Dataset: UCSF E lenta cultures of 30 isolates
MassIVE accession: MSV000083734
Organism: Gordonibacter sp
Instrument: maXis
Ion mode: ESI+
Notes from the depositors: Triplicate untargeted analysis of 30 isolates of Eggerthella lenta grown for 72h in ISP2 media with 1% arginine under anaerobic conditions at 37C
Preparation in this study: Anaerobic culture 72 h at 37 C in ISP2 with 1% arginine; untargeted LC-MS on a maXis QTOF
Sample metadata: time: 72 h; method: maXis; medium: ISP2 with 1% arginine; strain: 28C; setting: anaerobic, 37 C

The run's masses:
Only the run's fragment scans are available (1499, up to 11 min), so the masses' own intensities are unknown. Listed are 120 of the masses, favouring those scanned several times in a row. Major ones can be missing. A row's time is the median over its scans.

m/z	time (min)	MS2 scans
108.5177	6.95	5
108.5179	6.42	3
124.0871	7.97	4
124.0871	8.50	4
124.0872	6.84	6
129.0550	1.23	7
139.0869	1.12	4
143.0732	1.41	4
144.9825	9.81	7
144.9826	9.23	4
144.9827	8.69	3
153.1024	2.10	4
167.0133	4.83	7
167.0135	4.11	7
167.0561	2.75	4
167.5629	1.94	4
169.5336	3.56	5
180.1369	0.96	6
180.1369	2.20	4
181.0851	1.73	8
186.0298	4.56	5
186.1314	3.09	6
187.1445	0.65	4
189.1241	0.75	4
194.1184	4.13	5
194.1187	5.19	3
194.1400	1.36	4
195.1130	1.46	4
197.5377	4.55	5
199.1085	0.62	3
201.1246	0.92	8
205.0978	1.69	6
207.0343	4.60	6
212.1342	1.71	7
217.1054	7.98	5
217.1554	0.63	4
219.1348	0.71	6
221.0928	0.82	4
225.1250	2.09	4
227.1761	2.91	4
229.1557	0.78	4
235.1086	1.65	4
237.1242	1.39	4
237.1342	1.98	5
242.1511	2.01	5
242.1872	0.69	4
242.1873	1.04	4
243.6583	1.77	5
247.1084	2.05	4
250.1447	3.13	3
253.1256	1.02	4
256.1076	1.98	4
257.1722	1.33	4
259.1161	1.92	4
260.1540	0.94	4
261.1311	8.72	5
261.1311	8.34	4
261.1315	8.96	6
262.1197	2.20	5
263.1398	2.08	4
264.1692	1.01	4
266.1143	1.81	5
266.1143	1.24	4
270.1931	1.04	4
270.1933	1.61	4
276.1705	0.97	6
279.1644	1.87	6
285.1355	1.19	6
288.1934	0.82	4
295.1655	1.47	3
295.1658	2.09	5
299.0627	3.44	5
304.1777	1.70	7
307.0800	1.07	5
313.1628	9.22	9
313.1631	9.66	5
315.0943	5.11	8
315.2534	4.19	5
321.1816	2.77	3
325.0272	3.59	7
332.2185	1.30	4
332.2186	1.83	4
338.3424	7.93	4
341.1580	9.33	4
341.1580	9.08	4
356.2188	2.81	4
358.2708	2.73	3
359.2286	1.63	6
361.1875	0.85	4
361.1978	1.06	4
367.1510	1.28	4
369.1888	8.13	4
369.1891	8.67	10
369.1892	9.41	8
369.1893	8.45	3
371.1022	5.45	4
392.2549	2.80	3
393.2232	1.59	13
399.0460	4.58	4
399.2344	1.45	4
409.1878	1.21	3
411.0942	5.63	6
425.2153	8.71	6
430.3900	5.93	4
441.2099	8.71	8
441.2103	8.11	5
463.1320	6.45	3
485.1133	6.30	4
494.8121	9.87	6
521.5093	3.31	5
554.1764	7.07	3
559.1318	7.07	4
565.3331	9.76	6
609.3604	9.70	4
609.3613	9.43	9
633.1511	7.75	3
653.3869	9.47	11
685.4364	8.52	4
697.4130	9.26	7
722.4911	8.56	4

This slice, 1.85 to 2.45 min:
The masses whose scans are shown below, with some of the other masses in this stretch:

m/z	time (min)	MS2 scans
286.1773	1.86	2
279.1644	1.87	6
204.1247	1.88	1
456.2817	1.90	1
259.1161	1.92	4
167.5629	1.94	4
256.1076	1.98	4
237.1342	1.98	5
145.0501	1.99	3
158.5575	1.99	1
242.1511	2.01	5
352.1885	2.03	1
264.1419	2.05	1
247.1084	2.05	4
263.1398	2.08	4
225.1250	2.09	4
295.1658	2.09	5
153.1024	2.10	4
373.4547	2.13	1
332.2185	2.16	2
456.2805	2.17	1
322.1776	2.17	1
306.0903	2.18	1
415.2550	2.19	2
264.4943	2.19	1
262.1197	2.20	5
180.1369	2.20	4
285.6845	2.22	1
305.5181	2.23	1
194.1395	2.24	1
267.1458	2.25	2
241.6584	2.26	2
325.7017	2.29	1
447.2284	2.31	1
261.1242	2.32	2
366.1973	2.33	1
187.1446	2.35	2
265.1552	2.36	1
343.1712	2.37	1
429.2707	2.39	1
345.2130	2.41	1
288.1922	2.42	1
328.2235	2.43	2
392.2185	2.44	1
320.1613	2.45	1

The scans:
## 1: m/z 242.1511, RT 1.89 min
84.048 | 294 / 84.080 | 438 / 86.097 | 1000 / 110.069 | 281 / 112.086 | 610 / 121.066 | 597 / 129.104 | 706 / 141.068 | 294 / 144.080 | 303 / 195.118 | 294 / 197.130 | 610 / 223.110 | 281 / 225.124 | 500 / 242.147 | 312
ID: Losses from the precursor: NH3 to 225.124, CH3NO to 197.130. Ion formula C11H20N3O3+; adduct and structure open. A better scan would help confirm this.

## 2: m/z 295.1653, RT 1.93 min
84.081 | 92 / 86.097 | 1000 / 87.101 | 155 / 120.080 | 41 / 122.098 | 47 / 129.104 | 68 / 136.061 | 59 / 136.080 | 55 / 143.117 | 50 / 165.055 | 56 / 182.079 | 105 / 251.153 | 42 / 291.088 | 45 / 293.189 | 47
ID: Tentatively H-Leu-Tyr-OH, CC(C)CC(N)C(=O)NC(Cc1ccc(O)cc1)C(=O)O or a related isomer (C15H22N2O4, [M+H]+). (p = 0.58). Class: Carboxylic acids and derivatives.
Candidates for C15H22N2O4 [M+H]+, with the chance of each: H-Leu-Tyr-OH, CC(C)CC(N)C(=O)NC(Cc1ccc(O)cc1)C(=O)O 0.43; Ile-Tyr, CCC(C)C(N)C(=O)NC(Cc1ccc(O)cc1)C(=O)O 0.09; none of these 0.48

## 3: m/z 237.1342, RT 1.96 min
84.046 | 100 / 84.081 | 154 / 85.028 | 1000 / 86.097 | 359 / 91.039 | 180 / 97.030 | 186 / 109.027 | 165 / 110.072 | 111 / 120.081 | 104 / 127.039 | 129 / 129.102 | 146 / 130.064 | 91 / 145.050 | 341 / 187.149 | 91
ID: Small ions: 120.081 C8H10N+, 91.039 C3H7O3+, 86.097 C5H12N+, 84.081 C5H10N+. Often a marker: 86.097 (leucine or isoleucine immonium), 84.081 (lysine or pipecolate immonium); isomers are possible. No formula scored well. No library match.

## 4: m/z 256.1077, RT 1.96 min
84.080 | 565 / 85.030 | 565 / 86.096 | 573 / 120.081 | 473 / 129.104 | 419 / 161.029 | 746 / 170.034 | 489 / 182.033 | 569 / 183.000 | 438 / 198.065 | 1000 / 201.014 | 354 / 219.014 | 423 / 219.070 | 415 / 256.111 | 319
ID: Small ions: 120.081 C8H10N+, 86.096 C5H12N+, 84.080 C5H10N+. Often a marker: 120.081 (phenylalanine immonium), 86.096 (leucine or isoleucine immonium), 84.080 (lysine or pipecolate immonium); isomers are possible. No formula scored well. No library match.

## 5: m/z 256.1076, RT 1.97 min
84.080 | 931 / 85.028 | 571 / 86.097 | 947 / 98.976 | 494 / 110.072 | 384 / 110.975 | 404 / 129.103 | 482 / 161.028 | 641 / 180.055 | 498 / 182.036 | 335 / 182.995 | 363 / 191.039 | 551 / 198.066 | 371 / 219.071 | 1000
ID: Small ions: 129.103 C6H13N2O+, 86.097 C5H12N+, 85.028 C4H5O2+, 84.080 C5H10N+. Often a marker: 86.097 (leucine or isoleucine immonium), 84.080 (lysine or pipecolate immonium); isomers are possible. No formula scored well. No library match.

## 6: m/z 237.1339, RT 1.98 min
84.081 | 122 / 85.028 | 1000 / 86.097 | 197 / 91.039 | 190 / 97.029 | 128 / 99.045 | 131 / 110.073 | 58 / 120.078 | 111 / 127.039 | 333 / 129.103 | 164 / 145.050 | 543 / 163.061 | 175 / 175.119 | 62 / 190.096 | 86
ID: Small ions: 129.103 C6H13N2O+, 91.039 C3H7O3+, 86.097 C5H12N+, 84.081 C5H10N+. Often a marker: 86.097 (leucine or isoleucine immonium); isomers are possible. No formula scored well. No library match.

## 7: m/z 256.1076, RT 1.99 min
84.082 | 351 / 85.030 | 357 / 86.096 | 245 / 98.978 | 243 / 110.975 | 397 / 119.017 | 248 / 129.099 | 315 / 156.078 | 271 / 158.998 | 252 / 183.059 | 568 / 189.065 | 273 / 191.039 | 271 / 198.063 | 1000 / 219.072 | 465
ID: Small ions: 86.096 C5H12N+, 84.082 C5H10N+. Often a marker: 86.096 (leucine or isoleucine immonium), 84.082 (lysine or pipecolate immonium); isomers are possible. No formula scored well. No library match.

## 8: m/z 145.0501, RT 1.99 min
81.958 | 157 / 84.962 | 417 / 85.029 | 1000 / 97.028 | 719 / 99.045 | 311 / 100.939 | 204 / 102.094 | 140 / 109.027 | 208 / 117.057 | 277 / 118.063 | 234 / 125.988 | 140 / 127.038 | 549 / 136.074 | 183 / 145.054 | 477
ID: Losses from the precursor: CH2O2 to 99.045, C2H4O2 to 85.029. Ion formula C6H9O4+; adduct and structure open. A better scan would help confirm this.

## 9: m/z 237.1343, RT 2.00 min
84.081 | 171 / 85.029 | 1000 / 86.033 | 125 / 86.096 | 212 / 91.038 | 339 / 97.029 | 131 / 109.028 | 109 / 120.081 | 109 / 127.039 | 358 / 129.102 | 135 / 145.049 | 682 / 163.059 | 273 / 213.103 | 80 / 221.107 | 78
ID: Small ions: 120.081 C8H10N+, 91.038 C3H7O3+, 86.096 C5H12N+, 84.081 C5H10N+. Often a marker: 86.096 (leucine or isoleucine immonium), 84.081 (lysine or pipecolate immonium); isomers are possible. No formula scored well. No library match.

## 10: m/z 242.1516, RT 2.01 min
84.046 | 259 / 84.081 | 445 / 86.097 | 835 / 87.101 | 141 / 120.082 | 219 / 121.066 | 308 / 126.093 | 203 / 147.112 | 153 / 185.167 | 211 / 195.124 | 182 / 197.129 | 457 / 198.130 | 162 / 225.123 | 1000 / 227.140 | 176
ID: Losses from the precursor: CH3NO to 197.129. Best ion formula, uncertain: C11H20N3O3+. (p = 0.87). Class: Carboxylic acids and derivatives. A better scan would help confirm this.
Candidates for C11H19N3O3 [M+H]+, with the chance of each: CC(C)CC1NC(=O)C(CCC(N)=O)NC1=O 0.28; none of these 0.72

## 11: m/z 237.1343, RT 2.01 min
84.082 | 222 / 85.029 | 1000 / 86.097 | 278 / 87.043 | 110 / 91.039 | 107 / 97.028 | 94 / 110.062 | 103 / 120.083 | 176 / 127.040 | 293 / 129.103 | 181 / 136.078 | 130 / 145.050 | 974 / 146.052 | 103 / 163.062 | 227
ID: Small ions: 129.103 C6H13N2O+, 91.039 C3H7O3+, 86.097 C5H12N+. Often a marker: 86.097 (leucine or isoleucine immonium); isomers are possible. No formula scored well. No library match.

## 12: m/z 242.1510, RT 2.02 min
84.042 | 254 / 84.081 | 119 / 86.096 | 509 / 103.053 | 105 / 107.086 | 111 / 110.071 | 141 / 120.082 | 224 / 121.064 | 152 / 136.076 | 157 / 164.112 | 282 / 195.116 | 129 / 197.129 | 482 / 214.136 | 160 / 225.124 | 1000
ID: Losses from the precursor: NH3 to 225.124, CH3NO to 197.129. Best ion formula, uncertain: C11H20N3O3+. (p = 0.60)

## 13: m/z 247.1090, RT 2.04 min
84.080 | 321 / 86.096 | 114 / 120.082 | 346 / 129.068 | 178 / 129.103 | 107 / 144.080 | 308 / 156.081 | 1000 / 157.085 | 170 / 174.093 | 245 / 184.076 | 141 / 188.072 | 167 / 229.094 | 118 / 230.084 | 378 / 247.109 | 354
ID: Ion C13H15N2O3+, likely [M+H]+ of C13H14N2O3; structure open. (p = 0.90).
Candidates for C13H14N2O3 [M+H]+, with the chance of each: O=C(O)C1Cc2c([nH]c3ccccc23)C(CO)N1 0.43; 2-amino-5-(1H-indol-3-yl)-4-oxopentanoic acid, NC(CC(=O)Cc1c[nH]c2ccccc12)C(=O)O 0.04; none of these 0.53

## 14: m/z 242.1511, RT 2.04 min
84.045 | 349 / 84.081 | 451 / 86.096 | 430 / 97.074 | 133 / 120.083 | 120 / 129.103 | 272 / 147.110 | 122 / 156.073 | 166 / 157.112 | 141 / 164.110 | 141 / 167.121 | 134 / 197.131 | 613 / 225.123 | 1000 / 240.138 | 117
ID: Losses from the precursor: NH3 to 225.123. Ion formula C11H20N3O3+; adduct and structure open. (p = 0.94). Class: Carboxylic acids and derivatives. A better scan would help confirm this.
Candidates for C11H19N3O3 [M+H]+, with the chance of each: CC(C)CC1NC(=O)C(CCC(N)=O)NC1=O 0.28; none of these 0.72

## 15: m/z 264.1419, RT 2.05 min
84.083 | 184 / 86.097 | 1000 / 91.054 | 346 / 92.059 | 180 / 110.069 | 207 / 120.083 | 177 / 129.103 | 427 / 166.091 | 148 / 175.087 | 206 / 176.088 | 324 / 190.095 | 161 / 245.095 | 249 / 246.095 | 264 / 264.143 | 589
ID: Small ions: 91.054 C7H7+, 86.097 C5H12N+. Often a marker: 91.054 (benzyl or tropylium), 86.097 (leucine or isoleucine immonium); isomers are possible. No formula scored well. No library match.

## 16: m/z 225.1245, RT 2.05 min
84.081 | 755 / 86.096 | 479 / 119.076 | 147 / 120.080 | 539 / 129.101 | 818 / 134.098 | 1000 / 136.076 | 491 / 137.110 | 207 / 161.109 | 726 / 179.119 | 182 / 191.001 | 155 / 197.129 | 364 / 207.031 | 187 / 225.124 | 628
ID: Losses from the precursor: CO to 197.129, CH2O2 to 179.119, CH2O2 + H2O to 161.109. Best ion formula, uncertain: C11H17N2O3+.

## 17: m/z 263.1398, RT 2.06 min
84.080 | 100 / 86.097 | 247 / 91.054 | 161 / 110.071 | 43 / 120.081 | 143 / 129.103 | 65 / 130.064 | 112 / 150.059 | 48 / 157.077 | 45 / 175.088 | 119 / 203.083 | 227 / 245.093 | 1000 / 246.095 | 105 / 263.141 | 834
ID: Ion formula C14H19N2O3+; adduct and structure open. A better scan would help confirm this.

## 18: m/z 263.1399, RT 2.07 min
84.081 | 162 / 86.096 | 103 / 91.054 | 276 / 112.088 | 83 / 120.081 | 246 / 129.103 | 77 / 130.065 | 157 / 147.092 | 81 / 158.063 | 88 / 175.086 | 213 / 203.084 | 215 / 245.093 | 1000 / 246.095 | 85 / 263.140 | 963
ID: Ion formula C14H19N2O3+; adduct and structure open. A better scan would help confirm this.

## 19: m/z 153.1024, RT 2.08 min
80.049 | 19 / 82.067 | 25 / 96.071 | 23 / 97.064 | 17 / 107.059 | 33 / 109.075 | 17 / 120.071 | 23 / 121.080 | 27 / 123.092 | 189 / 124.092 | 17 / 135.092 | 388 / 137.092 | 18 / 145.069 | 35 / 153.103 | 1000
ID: Losses from the precursor: H2O to 135.092, CH2O to 123.092. Ion C8H13N2O+, likely [M+H]+ of C8H12N2O; structure open. (p = 0.93). Class: Diazines. A better scan would help confirm this.
Candidates for C8H12N2O [M+H]+, with the chance of each: 2-(3,6-dimethylpyrazin-2-yl)ethanol, Cc1cnc(C)c(CCO)n1 0.18; Cc1cnc(CCO)c(C)n1 (in silico) 0.05; 2-(5,6-dimethylpyrazin-2-yl)ethanol, Cc1ncc(CCO)nc1C 0.03; none of these 0.74

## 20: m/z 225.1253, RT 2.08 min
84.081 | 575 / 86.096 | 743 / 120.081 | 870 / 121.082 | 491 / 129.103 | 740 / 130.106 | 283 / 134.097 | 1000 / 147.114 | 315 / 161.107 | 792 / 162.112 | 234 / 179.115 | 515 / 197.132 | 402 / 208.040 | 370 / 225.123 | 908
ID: Best ion formula, uncertain: C11H17N2O3+. (p = 0.89)

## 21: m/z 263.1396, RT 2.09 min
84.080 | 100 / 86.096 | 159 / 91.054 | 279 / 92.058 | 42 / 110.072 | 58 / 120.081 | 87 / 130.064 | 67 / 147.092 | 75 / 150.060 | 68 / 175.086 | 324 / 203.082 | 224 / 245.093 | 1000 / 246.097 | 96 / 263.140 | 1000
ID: Ion formula C14H19N2O3+; adduct and structure open. A better scan would help confirm this.

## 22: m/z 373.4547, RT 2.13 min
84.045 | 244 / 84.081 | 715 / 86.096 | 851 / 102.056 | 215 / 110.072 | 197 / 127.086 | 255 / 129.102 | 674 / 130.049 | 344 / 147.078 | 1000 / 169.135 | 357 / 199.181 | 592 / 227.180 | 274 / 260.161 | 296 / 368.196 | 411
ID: Small ions: 169.135 C9H17N2O+, 102.056 C4H8NO2+, 86.096 C5H12N+, 84.081 C5H10N+, 84.045 C4H6NO+. Often a marker: 86.096 (leucine or isoleucine immonium), 84.081 (lysine or pipecolate immonium), 84.045 (glutamate or glutamine fragment); isomers are possible. No formula scored well. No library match.

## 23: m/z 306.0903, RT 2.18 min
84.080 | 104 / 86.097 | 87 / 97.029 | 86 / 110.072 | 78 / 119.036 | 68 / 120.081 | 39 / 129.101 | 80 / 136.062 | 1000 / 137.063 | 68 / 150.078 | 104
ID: Small ions: 97.029 C5H5O2+, 86.097 C5H12N+, 84.080 C5H10N+. No formula scored well. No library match.

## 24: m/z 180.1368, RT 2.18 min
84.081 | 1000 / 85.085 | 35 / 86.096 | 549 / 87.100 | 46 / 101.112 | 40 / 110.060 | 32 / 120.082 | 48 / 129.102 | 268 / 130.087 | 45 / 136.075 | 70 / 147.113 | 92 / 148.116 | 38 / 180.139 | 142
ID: Small ions: 86.096 C5H12N+, 84.081 C5H10N+. Often a marker: 86.096 (leucine or isoleucine immonium), 84.081 (lysine or pipecolate immonium); isomers are possible. No formula scored well. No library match.

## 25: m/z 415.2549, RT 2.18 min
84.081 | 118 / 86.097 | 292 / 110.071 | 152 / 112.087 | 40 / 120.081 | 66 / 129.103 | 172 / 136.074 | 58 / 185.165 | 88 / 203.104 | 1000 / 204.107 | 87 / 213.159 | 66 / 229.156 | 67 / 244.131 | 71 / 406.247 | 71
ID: Best ion formula, uncertain: C19H35N4O6+. A better scan would help confirm this. (p = 0.66)

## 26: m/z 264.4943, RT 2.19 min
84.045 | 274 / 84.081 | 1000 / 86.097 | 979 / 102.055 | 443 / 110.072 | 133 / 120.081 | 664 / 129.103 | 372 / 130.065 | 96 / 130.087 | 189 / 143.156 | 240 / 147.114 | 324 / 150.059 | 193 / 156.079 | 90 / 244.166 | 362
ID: No formula scored well. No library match.

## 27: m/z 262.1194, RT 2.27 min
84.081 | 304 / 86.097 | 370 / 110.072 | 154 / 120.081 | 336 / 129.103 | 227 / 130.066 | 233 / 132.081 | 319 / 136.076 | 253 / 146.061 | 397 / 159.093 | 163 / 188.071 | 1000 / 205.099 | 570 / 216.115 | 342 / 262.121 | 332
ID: Losses from the precursor: CH2O2 to 216.115. Tentatively Glycyl-tryptophan, NCC(=O)NC(Cc1c[nH]c2ccccc12)C(=O)O or a related isomer (C13H15N3O3, [M+H]+). (p = 0.67) Class: Carboxylic acids and derivatives.

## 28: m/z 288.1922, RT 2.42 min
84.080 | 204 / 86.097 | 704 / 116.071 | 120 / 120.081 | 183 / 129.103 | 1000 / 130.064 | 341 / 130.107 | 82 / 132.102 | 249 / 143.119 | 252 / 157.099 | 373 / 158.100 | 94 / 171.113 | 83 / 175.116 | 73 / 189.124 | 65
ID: Ion C13H26N3O4+, likely [M+H]+ of C13H25N3O4; structure open. A better scan would help confirm this. (p = 0.89)

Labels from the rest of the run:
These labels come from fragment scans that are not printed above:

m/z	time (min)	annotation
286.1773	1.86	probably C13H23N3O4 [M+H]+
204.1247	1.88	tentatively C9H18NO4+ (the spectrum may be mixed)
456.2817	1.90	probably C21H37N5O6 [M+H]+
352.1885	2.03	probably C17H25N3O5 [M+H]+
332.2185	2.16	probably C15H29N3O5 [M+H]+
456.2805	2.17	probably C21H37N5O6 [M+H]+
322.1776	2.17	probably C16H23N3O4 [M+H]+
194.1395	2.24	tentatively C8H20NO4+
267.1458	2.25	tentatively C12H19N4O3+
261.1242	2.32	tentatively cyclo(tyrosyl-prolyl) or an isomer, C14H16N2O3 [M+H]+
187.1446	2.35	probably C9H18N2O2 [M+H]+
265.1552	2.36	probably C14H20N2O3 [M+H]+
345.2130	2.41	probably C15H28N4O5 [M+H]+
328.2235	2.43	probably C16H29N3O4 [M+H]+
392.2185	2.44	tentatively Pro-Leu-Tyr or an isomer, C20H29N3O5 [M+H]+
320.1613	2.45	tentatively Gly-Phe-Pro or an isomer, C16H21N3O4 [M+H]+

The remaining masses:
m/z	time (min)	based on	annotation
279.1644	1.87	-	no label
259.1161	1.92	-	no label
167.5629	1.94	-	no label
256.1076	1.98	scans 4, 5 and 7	no label
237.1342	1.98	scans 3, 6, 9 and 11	no label
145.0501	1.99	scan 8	probably C6H9O4+
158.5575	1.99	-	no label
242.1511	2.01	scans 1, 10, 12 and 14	probably C11H20N3O3+
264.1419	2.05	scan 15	no label
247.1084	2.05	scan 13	probably C13H14N2O3 [M+H]+
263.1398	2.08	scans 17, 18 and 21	probably C14H19N2O3+
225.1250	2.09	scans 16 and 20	tentatively C11H17N2O3+
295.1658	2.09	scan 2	tentatively H-Leu-Tyr-OH or an isomer, C15H22N2O4 [M+H]+
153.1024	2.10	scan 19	probably C8H12N2O [M+H]+
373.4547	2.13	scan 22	no label
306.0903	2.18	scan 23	no label
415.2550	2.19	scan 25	tentatively C19H35N4O6+
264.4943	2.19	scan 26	no label
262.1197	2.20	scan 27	tentatively Glycyl-tryptophan or an isomer, C13H15N3O3 [M+H]+
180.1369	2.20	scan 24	no label
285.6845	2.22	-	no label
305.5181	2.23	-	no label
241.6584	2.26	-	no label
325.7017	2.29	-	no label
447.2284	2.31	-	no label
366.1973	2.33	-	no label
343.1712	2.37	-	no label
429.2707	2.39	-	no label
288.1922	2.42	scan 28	probably C13H25N3O4 [M+H]+